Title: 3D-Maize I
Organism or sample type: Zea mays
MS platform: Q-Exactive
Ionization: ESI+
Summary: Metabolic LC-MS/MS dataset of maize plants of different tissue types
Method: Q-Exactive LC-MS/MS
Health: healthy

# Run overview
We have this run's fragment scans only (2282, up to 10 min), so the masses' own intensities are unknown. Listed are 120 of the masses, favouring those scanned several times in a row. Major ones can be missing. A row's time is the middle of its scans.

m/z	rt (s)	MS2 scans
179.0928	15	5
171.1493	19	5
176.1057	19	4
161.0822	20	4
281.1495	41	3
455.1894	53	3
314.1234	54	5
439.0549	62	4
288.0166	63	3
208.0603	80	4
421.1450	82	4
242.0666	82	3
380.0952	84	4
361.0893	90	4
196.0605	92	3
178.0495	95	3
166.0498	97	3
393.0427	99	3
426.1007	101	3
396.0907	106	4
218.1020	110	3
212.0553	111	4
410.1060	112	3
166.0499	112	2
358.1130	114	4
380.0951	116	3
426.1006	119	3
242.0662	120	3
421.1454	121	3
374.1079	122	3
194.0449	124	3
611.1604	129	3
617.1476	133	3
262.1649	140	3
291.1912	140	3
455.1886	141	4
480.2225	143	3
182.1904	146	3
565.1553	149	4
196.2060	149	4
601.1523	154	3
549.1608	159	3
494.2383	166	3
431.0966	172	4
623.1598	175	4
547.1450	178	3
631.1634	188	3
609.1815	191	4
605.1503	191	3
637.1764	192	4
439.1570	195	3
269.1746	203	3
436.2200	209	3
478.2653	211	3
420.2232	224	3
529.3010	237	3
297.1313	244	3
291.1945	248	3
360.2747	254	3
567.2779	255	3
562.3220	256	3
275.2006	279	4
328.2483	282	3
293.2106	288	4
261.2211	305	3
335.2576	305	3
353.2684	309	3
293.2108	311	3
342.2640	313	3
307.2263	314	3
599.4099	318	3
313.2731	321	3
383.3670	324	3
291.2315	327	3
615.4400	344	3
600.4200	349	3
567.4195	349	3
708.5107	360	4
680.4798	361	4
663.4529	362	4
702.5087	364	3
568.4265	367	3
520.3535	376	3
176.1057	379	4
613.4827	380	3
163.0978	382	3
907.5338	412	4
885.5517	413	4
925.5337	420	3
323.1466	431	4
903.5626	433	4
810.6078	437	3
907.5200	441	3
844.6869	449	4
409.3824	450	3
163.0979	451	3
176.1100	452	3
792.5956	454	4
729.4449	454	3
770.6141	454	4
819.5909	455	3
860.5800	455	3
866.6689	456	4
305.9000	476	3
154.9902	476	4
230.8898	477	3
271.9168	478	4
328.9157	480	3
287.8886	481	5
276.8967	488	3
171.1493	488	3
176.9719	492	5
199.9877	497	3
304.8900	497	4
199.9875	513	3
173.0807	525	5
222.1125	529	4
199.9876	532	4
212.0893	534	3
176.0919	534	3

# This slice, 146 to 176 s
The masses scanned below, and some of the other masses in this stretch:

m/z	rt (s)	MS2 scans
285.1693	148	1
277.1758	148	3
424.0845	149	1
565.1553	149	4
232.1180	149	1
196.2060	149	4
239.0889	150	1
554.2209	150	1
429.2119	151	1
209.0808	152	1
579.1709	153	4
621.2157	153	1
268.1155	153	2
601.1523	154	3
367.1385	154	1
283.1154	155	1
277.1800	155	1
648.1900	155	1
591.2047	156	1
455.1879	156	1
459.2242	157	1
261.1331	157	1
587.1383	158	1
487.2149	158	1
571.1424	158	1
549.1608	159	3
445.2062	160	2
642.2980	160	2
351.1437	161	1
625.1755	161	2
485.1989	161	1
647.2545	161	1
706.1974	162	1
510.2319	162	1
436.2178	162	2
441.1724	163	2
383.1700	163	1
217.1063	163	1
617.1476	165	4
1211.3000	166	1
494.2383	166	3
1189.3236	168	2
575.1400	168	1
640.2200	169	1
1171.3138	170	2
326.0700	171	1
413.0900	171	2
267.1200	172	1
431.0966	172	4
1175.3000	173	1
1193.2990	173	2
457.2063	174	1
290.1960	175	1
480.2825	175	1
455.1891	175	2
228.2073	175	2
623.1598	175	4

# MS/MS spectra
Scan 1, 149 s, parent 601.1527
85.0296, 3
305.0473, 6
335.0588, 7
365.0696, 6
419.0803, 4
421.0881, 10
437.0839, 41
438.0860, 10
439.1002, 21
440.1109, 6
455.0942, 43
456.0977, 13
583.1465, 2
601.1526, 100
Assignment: [M+Na]+ of C27H30O14: Vitexin-2''-O-rhamnoside, CC1OC(OC2C(c3c(O)cc(O)c4c(=O)cc(-c5ccc(O)cc5)oc34)OC(CO)C(O)C2O)C(O)C(O)C1O, or an isomer much like it.
Ranked candidates for C27H30O14 [M+Na]+: 33% Vitexin-2''-O-rhamnoside, CC1OC(OC2C(c3c(O)cc(O)c4c(=O)cc(-c5ccc(O)cc5)oc34)OC(CO)C(O)C2O)C(O)C(O)C1O | 7% isovitexin 2''-O-rhamnoside, CC1OC(OC2C(c3c(O)cc4oc(-c5ccc(O)cc5)cc(=O)c4c3O)OC(CO)C(O)C2O)C(O)C(O)C1O | 3% CC1OC(OC2C(O)C(CO)OC(c3c(O)cc4oc(-c5ccc(O)cc5)cc(=O)c4c3O)C2O)C(O)C(O)C1O | 57% not listed
Fragment ions: 601.1526 = C27H30NaO14+ precursor | 455.0942 = C21H20NaO10+ | 440.1109 = C23H20O9+• | 439.1002 = C21H20NaO9+ | 437.0839 = C21H18NaO9+ | 419.0803 = C14H20NaO13+ | 365.0696 = C11H18NaO12+ | 335.0588 = C10H16NaO11+ | 305.0473 = C9H14NaO10+

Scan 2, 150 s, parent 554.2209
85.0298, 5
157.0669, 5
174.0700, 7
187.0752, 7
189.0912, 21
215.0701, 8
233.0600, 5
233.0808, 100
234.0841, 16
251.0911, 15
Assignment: Likely formula C26H32O12 ([M+NH4]+, ion C26H36NO12+). Class: Lignan glycosides.
Fragment ions: 251.0911 = C13H15O5+ | 233.0808 = C13H13O4+ | 233.0600 = C16H9O2+ | 215.0701 = C13H11O3+ | 189.0912 = C12H13O2+ | 187.0752 = C12H11O2+

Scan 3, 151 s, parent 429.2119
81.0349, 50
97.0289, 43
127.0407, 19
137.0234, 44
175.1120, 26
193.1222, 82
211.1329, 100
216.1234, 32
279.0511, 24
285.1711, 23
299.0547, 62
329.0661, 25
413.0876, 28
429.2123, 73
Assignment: Ion formula probably C21H33O9+.

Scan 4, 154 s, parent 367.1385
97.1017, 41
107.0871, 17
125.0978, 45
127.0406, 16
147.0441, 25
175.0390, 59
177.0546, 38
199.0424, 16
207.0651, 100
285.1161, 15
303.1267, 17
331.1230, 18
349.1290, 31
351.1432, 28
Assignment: The ion is C18H23O8+.
Fragment ions: 349.1290 = C18H21O7+ (H2O lost) | 207.0651 = C11H11O4+ | 177.0546 = C10H9O3+ | 175.0390 = C10H7O3+ | 147.0441 = C9H7O2+ | 97.1017 = C7H13+

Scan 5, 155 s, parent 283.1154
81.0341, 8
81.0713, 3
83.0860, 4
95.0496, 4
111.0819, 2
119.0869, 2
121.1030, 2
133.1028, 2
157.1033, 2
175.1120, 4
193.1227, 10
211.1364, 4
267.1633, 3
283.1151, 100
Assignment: Ion formula probably C12H20NaO6+.
Fragment ions: 283.1151 = C12H20NaO6+ precursor | 95.0496 = C6H7O+ | 83.0860 = C6H11+ | 81.0341 = C5H5O+

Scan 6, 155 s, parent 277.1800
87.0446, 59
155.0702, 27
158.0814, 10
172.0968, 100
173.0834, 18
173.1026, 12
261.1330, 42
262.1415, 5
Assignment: By mass alone: 87.0446 C4H7O2+. No confident formula. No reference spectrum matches.

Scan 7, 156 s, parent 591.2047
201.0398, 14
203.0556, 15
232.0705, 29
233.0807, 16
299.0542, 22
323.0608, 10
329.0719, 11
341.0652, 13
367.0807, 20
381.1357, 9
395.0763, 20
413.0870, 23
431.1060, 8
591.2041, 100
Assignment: Tentatively Guaiacylglycerol beta-sinapyl ether 7-O-glucoside, COc1cc(C(OC2OC(CO)C(O)C(O)C2O)C(CO)Oc2c(OC)cc(C=CCO)cc2OC)ccc1O or a related isomer (C27H36O13, [M+Na]+).
Ranked candidates for C27H36O13 [M+Na]+: 24% Guaiacylglycerol beta-sinapyl ether 7-O-glucoside, COc1cc(C(OC2OC(CO)C(O)C(O)C2O)C(CO)Oc2c(OC)cc(C=CCO)cc2OC)ccc1O | 5% COc1cc(C(O)C(COC2OC(CO)C(O)C(O)C2O)Oc2c(OC)cc(C=CCO)cc2OC)ccc1O | 4% Citrusin B, COc1cc(C(O)C(CO)Oc2c(OC)cc(C=CCO)cc2OC)ccc1OC1OC(CO)C(O)C(O)C1O | 67% not listed
Fragment ions: 591.2041 = C27H36NaO13+ precursor | 413.0870 = C19H18NaO9+ | 367.0807 = C18H16NaO7+ | 341.0652 = C16H14NaO7+ | 329.0719 = C10H17O12+ | 323.0608 = C11H15O11+ | 299.0542 = C14H12NaO6+ | 233.0807 = C13H13O4+ | 232.0705 = C11H13NaO4+• | 203.0556 = C8H11O6+ | 201.0398 = C8H9O6+

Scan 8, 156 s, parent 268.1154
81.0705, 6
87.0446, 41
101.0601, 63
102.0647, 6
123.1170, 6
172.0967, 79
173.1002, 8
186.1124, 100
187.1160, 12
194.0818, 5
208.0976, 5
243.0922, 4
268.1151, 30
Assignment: Likely formula C11H19NO5 ([M+Na]+, ion C11H19NNaO5+). Another ion of the same compound would help confirm this.
Fragment ions: 268.1151 = C11H19NNaO5+ precursor | 208.0976 = C11H14NO3+ | 194.0818 = C10H12NO3+ | 186.1124 = C9H16NO3+ (C2H3NaO2 lost) | 172.0967 = C8H14NO3+ (C3H5NaO2 lost) | 123.1170 = C9H15+ | 101.0601 = C5H9O2+ | 87.0446 = C4H7O2+ | 81.0705 = C6H9+

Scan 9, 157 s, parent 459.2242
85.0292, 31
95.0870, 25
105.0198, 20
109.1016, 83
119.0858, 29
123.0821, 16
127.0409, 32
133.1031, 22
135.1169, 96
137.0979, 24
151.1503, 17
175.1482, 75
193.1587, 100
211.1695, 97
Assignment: Tentatively CC1=CC(=O)CC(C)(C)C1CCC(C)OC1OC(COC(=O)CC(=O)O)C(O)C(O)C1O or a related isomer (C22H34O10, [M+H]+).
Fragment ions: 211.1695 = C13H23O2+ | 193.1587 = C13H21O+ | 175.1482 = C13H19+ | 135.1169 = C10H15+ | 119.0858 = C9H11+ | 109.1016 = C8H13+ | 85.0292 = C4H5O2+

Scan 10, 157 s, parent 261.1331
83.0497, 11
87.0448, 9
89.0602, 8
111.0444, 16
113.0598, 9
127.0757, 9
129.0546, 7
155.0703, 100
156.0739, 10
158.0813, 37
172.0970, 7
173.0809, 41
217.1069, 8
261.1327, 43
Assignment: Reads as magnesium adduct ion (MgC12H19N3O2+).

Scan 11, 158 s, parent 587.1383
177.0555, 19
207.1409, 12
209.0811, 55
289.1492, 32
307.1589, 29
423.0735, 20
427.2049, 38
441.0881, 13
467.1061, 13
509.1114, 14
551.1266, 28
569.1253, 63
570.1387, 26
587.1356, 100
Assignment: The ion is C26H28NaO14+. A better scan would help confirm this.

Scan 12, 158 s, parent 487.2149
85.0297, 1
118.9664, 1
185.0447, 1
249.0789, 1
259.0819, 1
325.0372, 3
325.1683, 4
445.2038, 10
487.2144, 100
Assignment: Ion formula probably C21H36NaO11+.
Ranked candidates for C21H36O11 [M+Na]+: 12% glas#3, CC(CCCCC=CC(=O)OC1OC(CO)C(O)C(O)C1O)OC1OC(C)C(O)CC1O | 88% not listed
Fragment ions: 487.2144 = C21H36NaO11+ precursor | 445.2038 = C19H34NaO10+ (C2H2O lost) | 259.0819 = C11H15O7+ | 185.0447 = C8H9O5+

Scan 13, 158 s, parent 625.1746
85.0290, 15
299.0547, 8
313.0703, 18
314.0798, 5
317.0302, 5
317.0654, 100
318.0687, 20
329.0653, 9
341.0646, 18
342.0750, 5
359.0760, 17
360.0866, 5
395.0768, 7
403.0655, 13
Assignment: The ion is C28H33O16+. Class: Flavonoids.
Fragment ions: 403.0655 = C19H15O10+ | 359.0760 = C18H15O8+ | 329.0653 = C17H13O7+ | 317.0654 = C16H13O7+ | 317.0302 = C15H9O8+ | 313.0703 = C17H13O6+ | 299.0547 = C16H11O6+ | 85.0290 = C4H5O2+

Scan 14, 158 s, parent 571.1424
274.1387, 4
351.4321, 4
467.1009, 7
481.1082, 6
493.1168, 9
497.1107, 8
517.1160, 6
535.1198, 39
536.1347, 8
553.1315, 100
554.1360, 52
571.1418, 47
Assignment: Likely formula C26H28O13 ([M+Na]+, ion C26H28NaO13+). Another ion of the same compound would help confirm this.
Fragment ions: 571.1418 = C26H28NaO13+ precursor | 553.1315 = C26H26NaO12+ (H2O lost) | 497.1107 = C25H21O11+

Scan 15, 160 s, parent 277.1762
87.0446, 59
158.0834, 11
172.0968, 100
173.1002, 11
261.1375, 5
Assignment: Ion formula probably C12H25N2O5+.
Fragment ions: 172.0968 = C8H14NO3+ | 158.0834 = C10H10N2+• | 87.0446 = C4H7O2+

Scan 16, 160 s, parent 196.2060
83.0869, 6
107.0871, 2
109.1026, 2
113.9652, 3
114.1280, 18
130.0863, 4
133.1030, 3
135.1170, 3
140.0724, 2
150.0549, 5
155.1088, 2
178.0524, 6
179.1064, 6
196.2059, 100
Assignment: Ion formula probably C13H26N+. A better scan would help confirm this.

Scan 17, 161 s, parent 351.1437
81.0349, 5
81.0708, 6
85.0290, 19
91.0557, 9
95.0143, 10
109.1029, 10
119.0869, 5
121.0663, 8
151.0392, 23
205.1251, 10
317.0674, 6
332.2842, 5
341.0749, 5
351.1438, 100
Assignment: By mass alone: 85.0290 C4H5O2+, 81.0708 C6H9+. No confident formula. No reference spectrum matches.

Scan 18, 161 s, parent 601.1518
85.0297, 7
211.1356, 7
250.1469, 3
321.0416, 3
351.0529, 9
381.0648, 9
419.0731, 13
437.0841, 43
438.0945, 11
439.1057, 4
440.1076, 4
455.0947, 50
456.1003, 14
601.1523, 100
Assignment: Likely formula C27H30O14 ([M+Na]+, ion C27H30NaO14+).
Ranked candidates for C27H30O14 [M+Na]+: 16% CC1OC(OC2C(c3c(O)cc4oc(-c5ccc(O)c(O)c5)cc(=O)c4c3O)OC(C)C(O)C2O)C(O)C(O)C1O | 84% not listed
Fragment ions: 601.1523 = C27H30NaO14+ precursor | 455.0947 = C21H20NaO10+ | 438.0945 = C21H19NaO9+• | 437.0841 = C21H18NaO9+ | 419.0731 = C21H16NaO8+ | 381.0648 = C11H18NaO13+ | 351.0529 = C10H16NaO12+

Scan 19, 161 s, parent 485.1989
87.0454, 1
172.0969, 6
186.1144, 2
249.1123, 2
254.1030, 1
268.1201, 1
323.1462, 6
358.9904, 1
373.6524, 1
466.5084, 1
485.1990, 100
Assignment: Ion formula probably C21H34NaO11+.

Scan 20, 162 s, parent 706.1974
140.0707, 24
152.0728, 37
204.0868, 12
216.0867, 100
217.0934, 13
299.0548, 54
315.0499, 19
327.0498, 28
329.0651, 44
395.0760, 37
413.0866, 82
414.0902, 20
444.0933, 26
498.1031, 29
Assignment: Ion formula probably C32H36NO17+.
Fragment ions: 498.1031 = C24H20NO11+ | 444.0933 = C21H18NO10+ | 413.0866 = C21H17O9+ | 395.0760 = C21H15O8+ | 329.0651 = C17H13O7+ | 327.0498 = C17H11O7+ | 315.0499 = C16H11O7+ | 299.0548 = C16H11O6+ | 216.0867 = C9H14NO5+ | 204.0868 = C8H14NO5+ | 140.0707 = C7H10NO2+

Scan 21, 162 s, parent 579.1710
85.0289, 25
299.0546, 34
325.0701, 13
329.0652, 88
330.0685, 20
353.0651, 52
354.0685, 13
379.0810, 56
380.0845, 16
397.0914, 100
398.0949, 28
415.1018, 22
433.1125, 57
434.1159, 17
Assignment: This mass peaks at the same time as that of scan 1, and the two masses fit one molecule, C27H30O14, as [M+Na]+ there and [M+H]+ here. From this scan alone: Tentatively CC1OC(OC2C(c3c(O)cc4oc(-c5ccc(O)c(O)c5)cc(=O)c4c3O)OC(C)C(O)C2O)C(O)C(O)C1O or a related isomer (C27H30O14, [M+H]+).
Ranked candidates for C27H30O14 [M+H]+: 14% CC1OC(OC2C(c3c(O)cc4oc(-c5ccc(O)c(O)c5)cc(=O)c4c3O)OC(C)C(O)C2O)C(O)C(O)C1O | 86% not listed
Fragment ions: 433.1125 = C21H21O10+ | 415.1018 = C21H19O9+ | 397.0914 = C21H17O8+ | 353.0651 = C19H13O7+ | 329.0652 = C17H13O7+ | 325.0701 = C18H13O6+ | 299.0546 = C16H11O6+ | 85.0289 = C4H5O2+

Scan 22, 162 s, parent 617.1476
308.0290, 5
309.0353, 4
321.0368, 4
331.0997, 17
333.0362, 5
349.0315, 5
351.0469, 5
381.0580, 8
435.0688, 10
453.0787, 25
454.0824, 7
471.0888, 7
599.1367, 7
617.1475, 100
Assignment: [M+Na]+ of C27H30O15; probably 2''-O-rhamnosylisoorietin, CC1OC(OC2C(c3c(O)cc4oc(-c5ccc(O)c(O)c5)cc(=O)c4c3O)OC(CO)C(O)C2O)C(O)C(O)C1O or a near isomer.
Fragment ions: 617.1475 = C27H30NaO15+ precursor | 599.1367 = C27H28NaO14+ (H2O lost) | 471.0888 = C21H20NaO11+ | 453.0787 = C21H18NaO10+ | 435.0688 = C21H16NaO9+ | 381.0580 = C18H14NaO8+ | 351.0469 = C17H12NaO7+ | 349.0315 = C17H10NaO7+ | 333.0362 = C17H10NaO6+ | 331.0997 = C12H20NaO9+ | 321.0368 = C16H10NaO6+ | 308.0290 = C15H9NaO6+•

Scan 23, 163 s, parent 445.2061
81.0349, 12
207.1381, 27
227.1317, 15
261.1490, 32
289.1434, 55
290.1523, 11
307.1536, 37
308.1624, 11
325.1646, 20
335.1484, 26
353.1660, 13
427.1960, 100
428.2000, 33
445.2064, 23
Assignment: Neutral losses: H2O to 427.1960. No confident formula. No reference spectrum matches.

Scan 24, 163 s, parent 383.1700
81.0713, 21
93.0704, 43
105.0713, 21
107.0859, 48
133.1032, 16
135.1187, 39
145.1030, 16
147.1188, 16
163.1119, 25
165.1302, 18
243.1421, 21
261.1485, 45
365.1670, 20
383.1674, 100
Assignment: By mass alone: 107.0859 C8H11+, 93.0704 C7H9+. No confident formula. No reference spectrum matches.

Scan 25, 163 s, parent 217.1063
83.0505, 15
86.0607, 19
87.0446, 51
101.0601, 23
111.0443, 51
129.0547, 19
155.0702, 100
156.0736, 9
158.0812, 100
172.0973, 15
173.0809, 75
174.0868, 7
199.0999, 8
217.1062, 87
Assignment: The ion is C10H17O5+. A better scan would help confirm this.
Fragment ions: 217.1062 = C10H17O5+ precursor | 173.0809 = C8H13O4+ (C2H4O lost) | 155.0702 = C8H11O3+ (C2H6O2 lost) | 129.0547 = C6H9O3+ (C4H8O2 lost) | 111.0443 = C6H7O2+ | 101.0601 = C5H9O2+ | 87.0446 = C4H7O2+

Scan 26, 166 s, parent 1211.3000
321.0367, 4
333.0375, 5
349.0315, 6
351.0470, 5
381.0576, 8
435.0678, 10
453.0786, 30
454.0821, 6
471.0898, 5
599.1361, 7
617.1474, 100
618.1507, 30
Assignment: The ion is C54H60NaO30+. Much of the strong signal is not assigned to this ion.

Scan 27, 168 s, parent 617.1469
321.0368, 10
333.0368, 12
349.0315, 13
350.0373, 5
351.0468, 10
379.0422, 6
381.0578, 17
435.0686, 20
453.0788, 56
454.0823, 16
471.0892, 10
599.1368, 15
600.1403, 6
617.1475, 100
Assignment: [M+Na]+ of C27H30O15; probably 2''-O-rhamnosylisoorietin, CC1OC(OC2C(c3c(O)cc4oc(-c5ccc(O)c(O)c5)cc(=O)c4c3O)OC(CO)C(O)C2O)C(O)C(O)C1O or a near isomer.
Ranked candidates for C27H30O15 [M+Na]+: 33% 2''-O-rhamnosylisoorietin, CC1OC(OC2C(c3c(O)cc4oc(-c5ccc(O)c(O)c5)cc(=O)c4c3O)OC(CO)C(O)C2O)C(O)C(O)C1O | 4% Orientin 2''-O-rhamnoside, CC1OC(OC2C(c3c(O)cc(O)c4c(=O)cc(-c5ccc(O)c(O)c5)oc34)OC(CO)C(O)C2O)C(O)C(O)C1O | 63% not listed
Fragment ions: 617.1475 = C27H30NaO15+ precursor | 599.1368 = C27H28NaO14+ (H2O lost) | 471.0892 = C21H20NaO11+ | 453.0788 = C21H18NaO10+ | 435.0686 = C21H16NaO9+ | 381.0578 = C18H14NaO8+ | 379.0422 = C18H12NaO8+ | 351.0468 = C17H12NaO7+ | 349.0315 = C17H10NaO7+ | 333.0368 = C17H10NaO6+ | 321.0368 = C16H10NaO6+

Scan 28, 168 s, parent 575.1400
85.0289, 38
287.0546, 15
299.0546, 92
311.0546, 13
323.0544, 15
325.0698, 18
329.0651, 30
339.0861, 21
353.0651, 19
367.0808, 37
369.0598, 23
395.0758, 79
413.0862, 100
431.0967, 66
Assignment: Ion formula probably C27H27O14+.
Fragment ions: 431.0967 = C21H19O10+ | 413.0862 = C21H17O9+ | 395.0758 = C21H15O8+ | 369.0598 = C19H13O8+ | 367.0808 = C20H15O7+ | 353.0651 = C19H13O7+ | 339.0861 = C19H15O6+ | 329.0651 = C17H13O7+ | 323.0544 = C18H11O6+ | 311.0546 = C17H11O6+ | 299.0546 = C16H11O6+ | 287.0546 = C15H11O6+ | 85.0289 = C4H5O2+

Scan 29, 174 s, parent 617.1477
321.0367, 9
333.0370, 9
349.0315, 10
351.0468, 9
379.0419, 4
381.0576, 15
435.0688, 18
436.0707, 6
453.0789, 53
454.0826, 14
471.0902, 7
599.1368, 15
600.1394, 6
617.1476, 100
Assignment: [M+Na]+ of C27H30O15; probably 2''-O-rhamnosylisoorietin, CC1OC(OC2C(c3c(O)cc4oc(-c5ccc(O)c(O)c5)cc(=O)c4c3O)OC(CO)C(O)C2O)C(O)C(O)C1O or a near isomer.
Ranked candidates for C27H30O15 [M+Na]+: 33% 2''-O-rhamnosylisoorietin, CC1OC(OC2C(c3c(O)cc4oc(-c5ccc(O)c(O)c5)cc(=O)c4c3O)OC(CO)C(O)C2O)C(O)C(O)C1O | 4% Orientin 2''-O-rhamnoside, CC1OC(OC2C(c3c(O)cc(O)c4c(=O)cc(-c5ccc(O)c(O)c5)oc34)OC(CO)C(O)C2O)C(O)C(O)C1O | 63% not listed
Fragment ions: 617.1476 = C27H30NaO15+ precursor | 599.1368 = C27H28NaO14+ (H2O lost) | 471.0902 = C21H20NaO11+ | 453.0789 = C21H18NaO10+ | 435.0688 = C21H16NaO9+ | 381.0576 = C18H14NaO8+ | 379.0419 = C18H12NaO8+ | 351.0468 = C17H12NaO7+ | 349.0315 = C17H10NaO7+ | 333.0370 = C17H10NaO6+ | 321.0367 = C16H10NaO6+

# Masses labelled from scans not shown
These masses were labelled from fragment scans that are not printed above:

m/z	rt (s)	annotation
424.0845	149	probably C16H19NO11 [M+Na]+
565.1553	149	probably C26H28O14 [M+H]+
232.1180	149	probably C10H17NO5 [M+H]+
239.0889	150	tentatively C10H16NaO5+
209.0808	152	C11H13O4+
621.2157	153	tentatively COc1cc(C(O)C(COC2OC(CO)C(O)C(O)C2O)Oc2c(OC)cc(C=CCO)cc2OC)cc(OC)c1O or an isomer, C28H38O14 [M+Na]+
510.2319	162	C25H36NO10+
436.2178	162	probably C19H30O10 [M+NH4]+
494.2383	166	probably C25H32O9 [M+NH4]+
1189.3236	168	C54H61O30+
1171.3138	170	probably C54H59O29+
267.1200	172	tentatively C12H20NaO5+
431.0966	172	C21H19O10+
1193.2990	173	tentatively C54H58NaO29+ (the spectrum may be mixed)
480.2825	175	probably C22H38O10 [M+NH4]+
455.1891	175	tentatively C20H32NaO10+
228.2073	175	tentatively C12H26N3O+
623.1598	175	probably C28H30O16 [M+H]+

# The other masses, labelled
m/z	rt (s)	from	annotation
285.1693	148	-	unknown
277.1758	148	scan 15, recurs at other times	tentatively C12H25N2O5+ (perhaps background, or a peak's tail)
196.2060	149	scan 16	tentatively C13H26N+
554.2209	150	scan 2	probably C26H32O12 [M+NH4]+
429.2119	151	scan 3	tentatively C21H33O9+
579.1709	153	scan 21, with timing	tentatively CC1OC(OC2C(c3c(O)cc4oc(-c5ccc(O)c(O)c5)cc(=O)c4c3O)OC(C)C(O)C2O)C(O)C(O)C1O or an isomer, C27H30O14 [M+H]+, though it may just be [M+H]+ of the molecule that gives 601.1523 (Vitexin-2''-O-rhamnoside or an isomer)
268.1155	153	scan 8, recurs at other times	probably C11H19NO5 [M+Na]+ (perhaps background, or a peak's tail)
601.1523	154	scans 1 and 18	Vitexin-2''-O-rhamnoside or an isomer, C27H30O14 [M+Na]+
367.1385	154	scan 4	C18H23O8+
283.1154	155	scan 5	tentatively C12H20NaO6+
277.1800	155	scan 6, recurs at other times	unknown (perhaps background, or a peak's tail)
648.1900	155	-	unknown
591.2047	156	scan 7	tentatively Guaiacylglycerol beta-sinapyl ether 7-O-glucoside or an isomer, C27H36O13 [M+Na]+
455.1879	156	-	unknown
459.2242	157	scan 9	tentatively CC1=CC(=O)CC(C)(C)C1CCC(C)OC1OC(COC(=O)CC(=O)O)C(O)C(O)C1O or an isomer, C22H34O10 [M+H]+
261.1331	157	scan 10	probably a magnesium adduct ion
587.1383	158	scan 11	probably C26H28NaO14+
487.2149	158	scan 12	tentatively C21H36NaO11+
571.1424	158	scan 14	probably C26H28O13 [M+Na]+
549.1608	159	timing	probably [M+H]+ of the molecule that gives 571.1424 (C26H28O13)
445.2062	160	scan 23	unknown
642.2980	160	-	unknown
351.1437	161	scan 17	unknown
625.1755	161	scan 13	C28H33O16+
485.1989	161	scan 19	tentatively C21H34NaO11+
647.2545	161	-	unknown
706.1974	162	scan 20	tentatively C32H36NO17+
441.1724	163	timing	probably [M+Na]+ of the molecule that gives 436.2178 (C19H30O10)
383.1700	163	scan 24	unknown
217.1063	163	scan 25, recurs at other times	probably C10H17O5+ (perhaps background, or a peak's tail)
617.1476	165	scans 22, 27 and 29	likely 2''-O-rhamnosylisoorietin or an isomer, C27H30O15 [M+Na]+
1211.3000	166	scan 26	probably C54H60NaO30+ (the spectrum may be mixed)
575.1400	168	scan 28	tentatively C27H27O14+
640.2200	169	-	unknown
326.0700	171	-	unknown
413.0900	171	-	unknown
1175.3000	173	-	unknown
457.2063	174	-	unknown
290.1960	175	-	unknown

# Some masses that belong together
- At 158 s, 2 masses probably come from one molecule, C26H28O13: 571.1424 [M+Na]+ and 549.1608 [M+H]+.
- At 162 s, 2 masses probably come from one molecule, C19H30O10: 436.2178 [M+NH4]+ and 441.1724 [M+Na]+.